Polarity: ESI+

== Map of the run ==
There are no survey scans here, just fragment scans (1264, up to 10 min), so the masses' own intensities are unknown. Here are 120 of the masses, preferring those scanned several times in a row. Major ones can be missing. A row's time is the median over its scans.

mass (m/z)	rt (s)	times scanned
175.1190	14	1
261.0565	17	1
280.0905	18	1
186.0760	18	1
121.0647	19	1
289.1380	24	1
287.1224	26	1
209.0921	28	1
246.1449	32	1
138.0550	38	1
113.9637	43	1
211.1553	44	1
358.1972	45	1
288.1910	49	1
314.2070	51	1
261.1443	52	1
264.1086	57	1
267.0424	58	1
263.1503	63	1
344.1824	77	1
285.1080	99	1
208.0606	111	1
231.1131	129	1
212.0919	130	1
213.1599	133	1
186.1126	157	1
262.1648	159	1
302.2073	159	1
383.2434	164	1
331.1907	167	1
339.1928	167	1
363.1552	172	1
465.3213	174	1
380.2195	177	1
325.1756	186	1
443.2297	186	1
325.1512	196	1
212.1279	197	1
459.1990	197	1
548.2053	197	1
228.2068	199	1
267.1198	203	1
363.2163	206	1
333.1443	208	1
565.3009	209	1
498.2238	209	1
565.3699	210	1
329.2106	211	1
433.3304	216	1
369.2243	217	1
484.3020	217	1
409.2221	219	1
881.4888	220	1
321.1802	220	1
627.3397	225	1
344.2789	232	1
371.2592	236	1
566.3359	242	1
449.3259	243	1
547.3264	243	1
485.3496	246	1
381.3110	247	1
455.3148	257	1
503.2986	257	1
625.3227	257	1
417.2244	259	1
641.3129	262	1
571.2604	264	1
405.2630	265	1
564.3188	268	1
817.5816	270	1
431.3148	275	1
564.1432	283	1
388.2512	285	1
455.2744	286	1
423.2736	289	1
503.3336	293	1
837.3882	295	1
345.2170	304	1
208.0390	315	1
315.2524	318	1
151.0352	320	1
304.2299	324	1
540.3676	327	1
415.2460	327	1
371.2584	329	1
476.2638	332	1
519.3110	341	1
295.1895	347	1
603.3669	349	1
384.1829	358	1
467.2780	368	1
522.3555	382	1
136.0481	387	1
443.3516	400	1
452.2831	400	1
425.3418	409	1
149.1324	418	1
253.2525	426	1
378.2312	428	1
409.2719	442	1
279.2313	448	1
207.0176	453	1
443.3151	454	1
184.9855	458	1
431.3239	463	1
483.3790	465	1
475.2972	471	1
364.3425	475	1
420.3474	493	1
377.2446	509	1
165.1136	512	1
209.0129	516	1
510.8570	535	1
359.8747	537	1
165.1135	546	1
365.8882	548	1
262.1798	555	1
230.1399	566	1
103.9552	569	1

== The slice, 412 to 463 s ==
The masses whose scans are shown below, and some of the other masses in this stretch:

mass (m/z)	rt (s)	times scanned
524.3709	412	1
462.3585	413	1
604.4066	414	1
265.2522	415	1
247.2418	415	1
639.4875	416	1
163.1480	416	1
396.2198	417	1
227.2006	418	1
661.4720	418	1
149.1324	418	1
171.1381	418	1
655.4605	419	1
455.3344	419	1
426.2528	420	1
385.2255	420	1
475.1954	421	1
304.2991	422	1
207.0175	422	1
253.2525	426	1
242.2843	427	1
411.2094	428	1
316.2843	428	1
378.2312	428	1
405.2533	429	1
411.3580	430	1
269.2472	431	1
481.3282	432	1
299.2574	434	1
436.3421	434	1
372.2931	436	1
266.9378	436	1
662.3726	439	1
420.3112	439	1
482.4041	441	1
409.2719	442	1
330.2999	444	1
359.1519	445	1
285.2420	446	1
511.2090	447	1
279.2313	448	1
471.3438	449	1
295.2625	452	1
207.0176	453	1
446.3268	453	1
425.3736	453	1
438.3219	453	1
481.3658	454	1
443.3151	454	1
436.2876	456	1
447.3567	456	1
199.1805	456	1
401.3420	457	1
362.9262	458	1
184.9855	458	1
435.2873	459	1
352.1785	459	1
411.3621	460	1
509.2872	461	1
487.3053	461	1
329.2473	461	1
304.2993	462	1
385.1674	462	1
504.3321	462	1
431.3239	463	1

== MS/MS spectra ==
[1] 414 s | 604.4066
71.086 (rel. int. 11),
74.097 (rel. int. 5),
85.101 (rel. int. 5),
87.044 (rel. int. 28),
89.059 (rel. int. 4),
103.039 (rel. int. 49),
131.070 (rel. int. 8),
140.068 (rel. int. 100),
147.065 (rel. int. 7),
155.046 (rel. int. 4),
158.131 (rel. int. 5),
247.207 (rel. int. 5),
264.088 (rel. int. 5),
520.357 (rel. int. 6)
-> C31H58NO10+; most likely C31H54O10 as [M+NH4]+. No structure assigned. Much of the strong signal is not assigned to this ion.

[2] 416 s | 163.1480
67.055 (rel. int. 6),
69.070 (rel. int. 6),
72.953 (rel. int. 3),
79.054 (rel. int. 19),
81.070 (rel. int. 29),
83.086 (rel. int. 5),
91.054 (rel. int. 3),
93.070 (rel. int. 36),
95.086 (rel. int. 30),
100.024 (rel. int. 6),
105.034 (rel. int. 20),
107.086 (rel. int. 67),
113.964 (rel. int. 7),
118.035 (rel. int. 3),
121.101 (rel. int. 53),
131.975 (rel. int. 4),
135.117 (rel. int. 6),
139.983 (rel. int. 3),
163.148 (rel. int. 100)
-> Ion formula C12H19+; adduct and structure open. Confidence 0.99.
Annotated peaks:
m/z 67.055 C5H7+ loss of C7H12
m/z 69.070 C5H9+ loss of C7H10
m/z 79.054 C6H7+ loss of C6H12
m/z 81.070 C6H9+ loss of C6H10
m/z 83.086 C6H11+ loss of C6H8
m/z 91.054 C7H7+ loss of C5H12
m/z 93.070 C7H9+ loss of C5H10
m/z 95.086 C7H11+ loss of C5H8
m/z 107.086 C8H11+ loss of C4H8
m/z 121.101 C9H13+ loss of C3H6
m/z 135.117 C10H15+ loss of C2H4
m/z 163.148 C12H19+ precursor

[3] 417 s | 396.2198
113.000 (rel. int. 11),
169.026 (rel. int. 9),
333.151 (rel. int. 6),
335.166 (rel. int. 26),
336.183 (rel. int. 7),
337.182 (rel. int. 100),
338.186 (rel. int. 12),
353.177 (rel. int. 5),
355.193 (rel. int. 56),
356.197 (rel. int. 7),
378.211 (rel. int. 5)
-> Ranked ion formulas (unconfirmed): C21H34NO4S+ 0.75. Assuming C21H34NO4S+: assigned product ions: 378.211 C21H32NO3S+, 355.193 C19H31O4S+, 353.177 C19H29O4S+, 337.182 C19H29O3S+, 335.166 C19H27O3S+, 333.151 C19H25O3S+.

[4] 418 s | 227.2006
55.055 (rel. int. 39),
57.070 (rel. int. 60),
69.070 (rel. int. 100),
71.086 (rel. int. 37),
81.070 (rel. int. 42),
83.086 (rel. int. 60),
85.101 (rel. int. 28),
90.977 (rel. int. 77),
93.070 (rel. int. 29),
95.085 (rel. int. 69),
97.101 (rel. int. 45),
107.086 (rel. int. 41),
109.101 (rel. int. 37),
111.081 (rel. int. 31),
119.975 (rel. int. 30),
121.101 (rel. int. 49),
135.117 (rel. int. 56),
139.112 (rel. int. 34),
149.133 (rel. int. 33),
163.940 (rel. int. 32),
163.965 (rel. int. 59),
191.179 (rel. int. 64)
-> C14H27O2+; most likely C14H26O2 as [M+H]+. No structure assigned. Confidence 0.94.
Annotated peaks:
m/z 55.055 C4H7+
m/z 57.070 C4H9+
m/z 69.070 C5H9+
m/z 71.086 C5H11+
m/z 81.070 C6H9+
m/z 83.086 C6H11+
m/z 85.101 C6H13+
m/z 93.070 C7H9+
m/z 95.085 C7H11+
m/z 97.101 C7H13+
m/z 107.086 C8H11+
m/z 109.101 C8H13+
m/z 111.081 C7H11O+
m/z 121.101 C9H13+
m/z 139.112 C9H15O+ loss of C5H12O
m/z 149.133 C11H17+
m/z 191.179 C14H23+ loss of 2 H2O

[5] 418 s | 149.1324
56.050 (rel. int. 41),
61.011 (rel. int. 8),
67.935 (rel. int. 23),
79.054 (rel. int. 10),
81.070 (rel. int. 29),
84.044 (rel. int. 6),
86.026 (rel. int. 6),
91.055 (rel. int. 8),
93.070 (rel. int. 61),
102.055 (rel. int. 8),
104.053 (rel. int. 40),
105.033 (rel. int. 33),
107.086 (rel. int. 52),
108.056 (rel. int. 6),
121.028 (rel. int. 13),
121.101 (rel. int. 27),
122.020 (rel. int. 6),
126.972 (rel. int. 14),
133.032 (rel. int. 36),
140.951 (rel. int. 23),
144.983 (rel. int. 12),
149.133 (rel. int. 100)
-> Ion formula C11H17+; adduct and structure open. A better scan would help confirm this.

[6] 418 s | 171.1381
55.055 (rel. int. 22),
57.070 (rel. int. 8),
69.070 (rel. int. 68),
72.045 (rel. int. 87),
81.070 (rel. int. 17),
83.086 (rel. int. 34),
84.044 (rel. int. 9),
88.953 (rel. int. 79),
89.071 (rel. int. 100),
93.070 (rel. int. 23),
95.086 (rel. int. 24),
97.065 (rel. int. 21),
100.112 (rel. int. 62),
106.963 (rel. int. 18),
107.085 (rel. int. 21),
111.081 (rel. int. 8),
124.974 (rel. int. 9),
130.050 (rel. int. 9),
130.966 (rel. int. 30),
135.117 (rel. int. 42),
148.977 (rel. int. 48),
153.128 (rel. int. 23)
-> Ion formula C10H19O2+; adduct and structure open.

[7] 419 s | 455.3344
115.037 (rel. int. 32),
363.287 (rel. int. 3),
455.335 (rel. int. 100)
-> Ion formula C24H48NaO6+; adduct and structure open. Confidence 0.96. Likely class: Fatty Acyls.
Annotated peaks:
m/z 115.037 C3H8NaO3+
m/z 363.287 C21H40NaO3+ loss of C3H8O3
m/z 455.335 C24H48NaO6+ precursor

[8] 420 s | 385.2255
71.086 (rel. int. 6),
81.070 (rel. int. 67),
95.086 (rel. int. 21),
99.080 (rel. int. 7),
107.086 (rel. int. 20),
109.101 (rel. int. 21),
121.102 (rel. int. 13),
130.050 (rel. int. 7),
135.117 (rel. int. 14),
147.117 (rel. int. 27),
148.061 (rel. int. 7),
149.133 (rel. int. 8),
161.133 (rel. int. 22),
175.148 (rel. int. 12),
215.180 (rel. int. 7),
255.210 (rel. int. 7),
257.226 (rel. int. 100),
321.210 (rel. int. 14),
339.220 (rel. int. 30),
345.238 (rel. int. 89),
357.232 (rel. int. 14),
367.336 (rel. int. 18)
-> Mass differences fit CH2O2 to 339.220, CH2O2 + H2O to 321.210. Small ions: 161.133 C12H17+, 149.133 C11H17+, 148.061 C5H10NO4+, 147.117 C11H15+, 135.117 C10H15+, 130.050 C5H8NO3+, 121.102 C9H13+, 109.101 C8H13+, 107.086 C8H11+, 99.080 C6H11O+, 95.086 C7H11+, 81.070 C6H9+, 71.086 C5H11+.

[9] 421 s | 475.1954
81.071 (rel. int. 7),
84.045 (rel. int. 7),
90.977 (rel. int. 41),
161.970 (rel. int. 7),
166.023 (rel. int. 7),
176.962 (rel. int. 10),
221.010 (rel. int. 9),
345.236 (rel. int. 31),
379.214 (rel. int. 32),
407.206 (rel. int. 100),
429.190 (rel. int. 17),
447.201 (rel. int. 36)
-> Mass differences fit CO to 447.201, CH2O2 to 429.190. Small ions: 84.045 C4H6NO+.

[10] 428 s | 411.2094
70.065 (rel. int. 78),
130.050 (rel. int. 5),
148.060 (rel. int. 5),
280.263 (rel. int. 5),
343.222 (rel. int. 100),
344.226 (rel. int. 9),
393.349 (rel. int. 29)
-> Small ions: 130.050 C5H8NO3+, 70.065 C4H8N+.

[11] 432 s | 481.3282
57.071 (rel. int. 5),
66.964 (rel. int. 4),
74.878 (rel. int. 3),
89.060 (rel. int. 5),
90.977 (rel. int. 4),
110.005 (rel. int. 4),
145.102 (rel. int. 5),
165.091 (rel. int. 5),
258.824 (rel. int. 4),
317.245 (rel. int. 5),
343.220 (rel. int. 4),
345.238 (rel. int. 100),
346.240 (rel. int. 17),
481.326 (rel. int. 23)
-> Ranked ion formulas (unconfirmed): C26H45N2O6+ 0.18.

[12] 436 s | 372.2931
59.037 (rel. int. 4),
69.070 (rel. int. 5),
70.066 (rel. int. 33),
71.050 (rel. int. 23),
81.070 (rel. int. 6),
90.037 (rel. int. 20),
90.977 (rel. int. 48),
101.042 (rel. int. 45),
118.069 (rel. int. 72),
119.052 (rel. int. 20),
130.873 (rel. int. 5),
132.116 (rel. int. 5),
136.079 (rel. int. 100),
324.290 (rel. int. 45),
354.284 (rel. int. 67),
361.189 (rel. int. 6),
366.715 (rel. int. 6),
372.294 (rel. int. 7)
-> C21H42NO2S+; most likely C21H41NO2S as [M+H]+. No structure assigned. Confidence 0.76.
Structure candidates for C21H41NO2S [M+H]+, most likely first:
CCCCCCC=CCCCCCCCC(=O)NC(CO)CCSC (in silico): 13%
something else: 87%
Annotated peaks:
m/z 69.070 C5H9+
m/z 70.066 C4H8N+
m/z 71.050 C4H7O+
m/z 81.070 C6H9+
m/z 90.037 C3H8NS+
m/z 101.042 C5H9S+
m/z 118.069 C5H12NS+
m/z 119.052 C5H11OS+
m/z 136.079 C5H14NOS+
m/z 324.290 C20H38NO2+ loss of CH4S
m/z 354.284 C21H40NOS+ loss of H2O
m/z 372.294 C21H42NO2S+ precursor

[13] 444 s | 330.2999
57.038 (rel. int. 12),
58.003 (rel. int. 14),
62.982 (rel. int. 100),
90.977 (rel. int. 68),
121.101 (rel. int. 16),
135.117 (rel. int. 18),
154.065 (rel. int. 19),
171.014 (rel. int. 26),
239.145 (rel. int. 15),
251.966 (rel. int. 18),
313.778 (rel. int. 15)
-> Ion formula probably C19H40NO3+. Much of the strong signal is not assigned to this ion.

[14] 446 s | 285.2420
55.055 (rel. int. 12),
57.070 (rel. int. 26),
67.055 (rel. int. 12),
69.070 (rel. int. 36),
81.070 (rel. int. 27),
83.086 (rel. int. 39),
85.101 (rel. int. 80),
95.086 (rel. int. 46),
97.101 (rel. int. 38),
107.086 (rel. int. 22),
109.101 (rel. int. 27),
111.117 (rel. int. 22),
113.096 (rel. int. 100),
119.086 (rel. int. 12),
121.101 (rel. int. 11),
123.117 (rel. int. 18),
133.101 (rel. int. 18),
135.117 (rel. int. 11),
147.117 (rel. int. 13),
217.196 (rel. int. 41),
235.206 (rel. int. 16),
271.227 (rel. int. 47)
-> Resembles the [M+H]+ spectrum of FA 18:2;O (m/z 297.2424); the precursor differs by -C. That gives C17H32O3 ([M+H]+). The link is tentative.
Annotated peaks:
m/z 55.055 C4H7+
m/z 57.070 C4H9+
m/z 67.055 C5H7+
m/z 69.070 C5H9+
m/z 81.070 C6H9+
m/z 83.086 C6H11+
m/z 85.101 C6H13+
m/z 95.086 C7H11+
m/z 97.101 C7H13+
m/z 107.086 C8H11+
m/z 109.101 C8H13+
m/z 111.117 C8H15+
m/z 113.096 C7H13O+
m/z 119.086 C9H11+
m/z 121.101 C9H13+
m/z 123.117 C9H15+
m/z 133.101 C10H13+
m/z 135.117 C10H15+
m/z 147.117 C11H15+

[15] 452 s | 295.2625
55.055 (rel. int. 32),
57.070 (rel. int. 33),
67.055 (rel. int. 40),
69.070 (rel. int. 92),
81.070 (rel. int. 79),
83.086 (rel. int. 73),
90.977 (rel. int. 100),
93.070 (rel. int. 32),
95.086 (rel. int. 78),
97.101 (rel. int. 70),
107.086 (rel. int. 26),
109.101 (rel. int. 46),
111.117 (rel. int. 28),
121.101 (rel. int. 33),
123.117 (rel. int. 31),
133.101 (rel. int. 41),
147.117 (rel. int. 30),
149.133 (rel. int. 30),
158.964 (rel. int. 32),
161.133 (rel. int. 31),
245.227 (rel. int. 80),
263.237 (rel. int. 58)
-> Ion formula C19H35O2+; adduct and structure open. Confidence 1.00. Likely class: Fatty Acyls.
Annotated peaks:
m/z 55.055 C4H7+
m/z 57.070 C4H9+
m/z 67.055 C5H7+
m/z 69.070 C5H9+
m/z 81.070 C6H9+
m/z 83.086 C6H11+
m/z 93.070 C7H9+
m/z 95.086 C7H11+
m/z 97.101 C7H13+
m/z 107.086 C8H11+
m/z 109.101 C8H13+
m/z 111.117 C8H15+
m/z 121.101 C9H13+
m/z 123.117 C9H15+
m/z 133.101 C10H13+
m/z 147.117 C11H15+
m/z 149.133 C11H17+
m/z 161.133 C12H17+
m/z 245.227 C18H29+
m/z 263.237 C18H31O+ loss of CH4O

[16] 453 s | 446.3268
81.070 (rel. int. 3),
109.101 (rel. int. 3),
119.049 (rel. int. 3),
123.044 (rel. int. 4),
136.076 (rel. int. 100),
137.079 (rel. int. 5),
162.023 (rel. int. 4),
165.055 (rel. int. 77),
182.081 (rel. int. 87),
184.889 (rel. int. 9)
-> Ion formula C27H44NO4+; adduct and structure open. Confidence 1.00. Likely class: Carboxylic acids and derivatives.
Annotated peaks:
m/z 123.044 C7H7O2+
m/z 136.076 C8H10NO+
m/z 165.055 C9H9O3+
m/z 182.081 C9H12NO3+

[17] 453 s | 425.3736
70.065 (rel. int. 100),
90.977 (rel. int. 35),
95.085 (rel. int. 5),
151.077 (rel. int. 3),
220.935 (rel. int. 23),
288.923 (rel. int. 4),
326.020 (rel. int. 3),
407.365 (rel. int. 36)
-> Mass differences fit H2O to 407.365. Small ions: 95.085 C7H11+, 70.065 C4H8N+.

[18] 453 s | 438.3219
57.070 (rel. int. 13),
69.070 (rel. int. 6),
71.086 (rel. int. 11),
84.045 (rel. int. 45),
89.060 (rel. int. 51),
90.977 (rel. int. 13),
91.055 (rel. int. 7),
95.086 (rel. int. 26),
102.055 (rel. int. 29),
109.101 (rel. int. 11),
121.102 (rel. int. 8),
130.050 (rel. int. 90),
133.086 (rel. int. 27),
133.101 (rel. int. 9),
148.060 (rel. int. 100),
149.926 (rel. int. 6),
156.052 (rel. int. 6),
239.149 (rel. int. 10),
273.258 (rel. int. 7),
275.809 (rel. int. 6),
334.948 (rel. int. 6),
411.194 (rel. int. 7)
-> C25H44NO5+; most likely C25H43NO5 as [M+H]+. No structure assigned. Confidence 0.93. Likely class: Carboxylic acids and derivatives.
Annotated peaks:
m/z 57.070 C4H9+
m/z 69.070 C5H9+
m/z 71.086 C5H11+
m/z 84.045 C4H6NO+
m/z 91.055 C7H7+
m/z 95.086 C7H11+
m/z 102.055 C4H8NO2+
m/z 109.101 C8H13+
m/z 121.102 C9H13+
m/z 130.050 C5H8NO3+
m/z 133.101 C10H13+
m/z 148.060 C5H10NO4+
m/z 273.258 C20H33+

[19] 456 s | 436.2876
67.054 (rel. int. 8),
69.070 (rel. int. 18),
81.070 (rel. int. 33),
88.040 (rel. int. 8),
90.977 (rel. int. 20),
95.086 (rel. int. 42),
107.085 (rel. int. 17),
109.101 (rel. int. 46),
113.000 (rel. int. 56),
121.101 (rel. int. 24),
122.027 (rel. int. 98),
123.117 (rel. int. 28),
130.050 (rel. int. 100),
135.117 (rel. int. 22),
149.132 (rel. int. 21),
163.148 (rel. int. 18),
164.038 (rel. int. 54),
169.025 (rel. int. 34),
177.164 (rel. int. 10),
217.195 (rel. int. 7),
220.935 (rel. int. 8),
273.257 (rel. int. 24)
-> C25H42NO3S+; most likely C25H41NO3S as [M+H]+. No structure assigned. Confidence 0.94. Likely class: Prenol lipids.
Structure candidates for C25H41NO3S [M+H]+, most likely first:
N-Acetyl-S-geranylgeranyl-cysteine, CC(=O)NC(CSCC=C(C)CCC=C(C)CCC=C(C)CCC=C(C)C)C(=O)O: 48%
CC(=O)NC(CSC(C=C(C)CCC=C(C)C)CC=C(C)CCC=C(C)C)C(=O)O: 4%
something else: 48%
Annotated peaks:
m/z 67.054 C5H7+
m/z 69.070 C5H9+
m/z 81.070 C6H9+
m/z 88.040 C3H6NO2+
m/z 95.086 C7H11+
m/z 107.085 C8H11+
m/z 109.101 C8H13+
m/z 121.101 C9H13+
m/z 122.027 C3H8NO2S+
m/z 123.117 C9H15+
m/z 130.050 C5H8NO3+
m/z 135.117 C10H15+
m/z 149.132 C11H17+
m/z 163.148 C12H19+
m/z 164.038 C5H10NO3S+
m/z 177.164 C13H21+
m/z 217.195 C16H25+
m/z 273.257 C20H33+

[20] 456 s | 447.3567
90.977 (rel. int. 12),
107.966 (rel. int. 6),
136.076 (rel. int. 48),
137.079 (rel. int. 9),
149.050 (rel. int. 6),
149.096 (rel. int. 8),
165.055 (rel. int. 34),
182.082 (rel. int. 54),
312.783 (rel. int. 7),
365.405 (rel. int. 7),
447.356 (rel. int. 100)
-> Small ions: 149.096 C10H13O+, 136.076 C8H10NO+.

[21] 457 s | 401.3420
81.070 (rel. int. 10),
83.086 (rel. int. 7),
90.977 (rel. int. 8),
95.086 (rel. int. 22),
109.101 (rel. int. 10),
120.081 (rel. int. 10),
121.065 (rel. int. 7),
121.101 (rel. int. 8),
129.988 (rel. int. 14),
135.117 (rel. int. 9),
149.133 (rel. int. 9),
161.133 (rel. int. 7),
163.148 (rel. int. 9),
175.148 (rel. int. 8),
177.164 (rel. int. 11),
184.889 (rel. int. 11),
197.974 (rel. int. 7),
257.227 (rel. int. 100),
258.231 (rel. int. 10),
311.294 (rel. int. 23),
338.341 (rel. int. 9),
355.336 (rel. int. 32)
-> Mass differences fit CH2O2 to 355.336. Ranked ion formulas (unconfirmed): C27H45O2+ 0.86. Assuming C27H45O2+: peaks explained: 355.336 C26H43+, 311.294 C20H39O2+, 257.227 C19H29+, 177.164 C13H21+, 175.148 C13H19+, 163.148 C12H19+, 161.133 C12H17+, 149.133 C11H17+, 135.117 C10H15+, 121.101 C9H13+, 121.065 C8H9O+, 109.101 C8H13+, 95.086 C7H11+, 83.086 C6H11+, 81.070 C6H9+.

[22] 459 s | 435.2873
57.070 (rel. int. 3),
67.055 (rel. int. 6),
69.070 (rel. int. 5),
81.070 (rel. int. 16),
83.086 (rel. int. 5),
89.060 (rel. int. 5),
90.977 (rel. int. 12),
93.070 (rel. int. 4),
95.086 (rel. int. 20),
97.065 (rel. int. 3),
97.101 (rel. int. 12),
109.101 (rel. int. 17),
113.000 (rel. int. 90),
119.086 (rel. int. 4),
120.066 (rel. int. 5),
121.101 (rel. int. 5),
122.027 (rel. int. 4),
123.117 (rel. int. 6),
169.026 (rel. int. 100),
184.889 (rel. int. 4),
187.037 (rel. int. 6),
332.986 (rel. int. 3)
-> C22H44O6P+; most likely C22H43O6P as [M+H]+. No structure assigned. Confidence 0.96.
Structure candidates for C22H43O6P [M+H]+, most likely first:
CCCCCCCCC=CCCCCCCC=COCC(O)COP(=O)(O)OC (in silico): 15%
something else: 85%
Annotated peaks:
m/z 67.055 C5H7+
m/z 69.070 C5H9+
m/z 81.070 C6H9+
m/z 83.086 C6H11+
m/z 95.086 C7H11+
m/z 97.101 C7H13+
m/z 109.101 C8H13+
m/z 113.000 CH6O4P+
m/z 121.101 C9H13+
m/z 123.117 C9H15+
m/z 169.026 C4H10O5P+
m/z 187.037 C4H12O6P+

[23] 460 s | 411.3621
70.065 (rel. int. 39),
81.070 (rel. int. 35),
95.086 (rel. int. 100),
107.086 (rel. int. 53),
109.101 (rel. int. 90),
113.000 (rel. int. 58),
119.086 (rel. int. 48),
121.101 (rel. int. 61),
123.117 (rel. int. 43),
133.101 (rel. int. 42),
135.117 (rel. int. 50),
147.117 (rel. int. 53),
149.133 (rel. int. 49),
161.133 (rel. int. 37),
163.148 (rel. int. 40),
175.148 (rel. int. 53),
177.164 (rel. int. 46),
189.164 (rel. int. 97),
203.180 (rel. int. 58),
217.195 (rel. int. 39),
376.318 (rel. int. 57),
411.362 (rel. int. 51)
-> Small ions: 163.148 C12H19+, 161.133 C12H17+, 149.133 C11H17+, 147.117 C11H15+, 135.117 C10H15+, 133.101 C10H13+, 123.117 C9H15+, 121.101 C9H13+, 119.086 C9H11+, 109.101 C8H13+, 107.086 C8H11+, 95.086 C7H11+, 81.070 C6H9+, 70.065 C4H8N+.

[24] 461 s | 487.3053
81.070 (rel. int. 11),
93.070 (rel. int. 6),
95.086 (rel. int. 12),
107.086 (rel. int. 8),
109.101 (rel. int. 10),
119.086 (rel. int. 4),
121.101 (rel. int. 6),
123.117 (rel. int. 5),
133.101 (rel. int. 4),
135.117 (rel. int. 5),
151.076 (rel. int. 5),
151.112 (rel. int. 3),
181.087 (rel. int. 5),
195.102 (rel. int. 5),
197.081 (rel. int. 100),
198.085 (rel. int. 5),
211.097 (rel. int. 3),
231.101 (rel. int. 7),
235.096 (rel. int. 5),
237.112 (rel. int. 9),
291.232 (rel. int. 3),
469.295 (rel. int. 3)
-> Ion formula C29H43O6+; adduct and structure open. Confidence 1.00. Likely class: Prenol lipids.
Annotated peaks:
m/z 81.070 C6H9+
m/z 93.070 C7H9+
m/z 95.086 C7H11+
m/z 107.086 C8H11+
m/z 109.101 C8H13+
m/z 121.101 C9H13+
m/z 123.117 C9H15+
m/z 135.117 C10H15+
m/z 151.076 C9H11O2+
m/z 181.087 C10H13O3+
m/z 195.102 C11H15O3+
m/z 197.081 C10H13O4+
m/z 231.101 C14H15O3+
m/z 235.096 C13H15O4+
m/z 237.112 C13H17O4+

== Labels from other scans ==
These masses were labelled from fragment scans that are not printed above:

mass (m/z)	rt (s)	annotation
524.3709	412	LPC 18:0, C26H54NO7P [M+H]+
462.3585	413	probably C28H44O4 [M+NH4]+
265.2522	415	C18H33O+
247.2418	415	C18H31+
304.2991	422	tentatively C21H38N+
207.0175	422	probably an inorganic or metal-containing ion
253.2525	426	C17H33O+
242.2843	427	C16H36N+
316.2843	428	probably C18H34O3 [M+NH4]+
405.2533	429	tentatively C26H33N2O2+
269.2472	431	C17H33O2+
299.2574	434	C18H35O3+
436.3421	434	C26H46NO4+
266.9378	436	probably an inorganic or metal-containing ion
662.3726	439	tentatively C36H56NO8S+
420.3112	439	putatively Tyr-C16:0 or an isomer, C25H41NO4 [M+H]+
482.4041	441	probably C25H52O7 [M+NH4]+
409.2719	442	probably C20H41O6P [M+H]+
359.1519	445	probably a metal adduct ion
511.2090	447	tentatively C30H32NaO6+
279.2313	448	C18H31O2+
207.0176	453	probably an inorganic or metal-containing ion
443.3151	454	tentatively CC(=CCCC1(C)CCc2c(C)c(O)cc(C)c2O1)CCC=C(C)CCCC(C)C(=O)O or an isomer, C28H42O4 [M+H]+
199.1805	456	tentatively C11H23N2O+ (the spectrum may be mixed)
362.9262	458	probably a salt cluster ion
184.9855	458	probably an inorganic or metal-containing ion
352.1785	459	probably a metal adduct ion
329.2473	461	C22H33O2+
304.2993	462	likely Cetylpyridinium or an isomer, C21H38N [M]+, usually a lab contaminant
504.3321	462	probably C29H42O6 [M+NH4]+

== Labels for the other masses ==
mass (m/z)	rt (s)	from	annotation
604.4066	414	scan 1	probably C31H54O10 [M+NH4]+ (the spectrum may be mixed)
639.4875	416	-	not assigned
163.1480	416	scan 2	C12H19+
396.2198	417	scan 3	not assigned
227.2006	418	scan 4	probably C14H26O2 [M+H]+
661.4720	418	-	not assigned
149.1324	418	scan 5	probably C11H17+
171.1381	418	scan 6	probably C10H19O2+
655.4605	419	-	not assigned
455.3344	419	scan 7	C24H48NaO6+
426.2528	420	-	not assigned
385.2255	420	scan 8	not assigned
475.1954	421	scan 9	not assigned
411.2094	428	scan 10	not assigned
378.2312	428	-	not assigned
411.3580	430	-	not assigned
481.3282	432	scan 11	not assigned
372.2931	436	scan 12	probably C21H41NO2S [M+H]+
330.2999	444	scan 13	tentatively C19H40NO3+ (the spectrum may be mixed)
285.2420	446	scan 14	probably C17H32O3 [M+H]+
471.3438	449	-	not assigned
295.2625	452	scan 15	C19H35O2+
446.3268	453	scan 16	C27H44NO4+
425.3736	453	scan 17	not assigned
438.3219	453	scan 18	probably C25H43NO5 [M+H]+
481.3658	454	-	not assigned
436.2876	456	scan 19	probably C25H41NO3S [M+H]+
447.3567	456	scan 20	not assigned
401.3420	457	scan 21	not assigned
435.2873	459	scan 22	probably C22H43O6P [M+H]+
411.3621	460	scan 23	not assigned
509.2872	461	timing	probably [M+Na]+ of the molecule that gives 504.3321 (C29H42O6)
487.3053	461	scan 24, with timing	probably [M+H]+ of the molecule that gives 504.3321 (C29H42O6)
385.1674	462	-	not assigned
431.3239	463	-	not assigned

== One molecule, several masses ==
- At 462 s, 3 masses probably come from one molecule, C29H42O6: 504.3321 [M+NH4]+, 487.3053 [M+H]+ and 509.2872 [M+Na]+.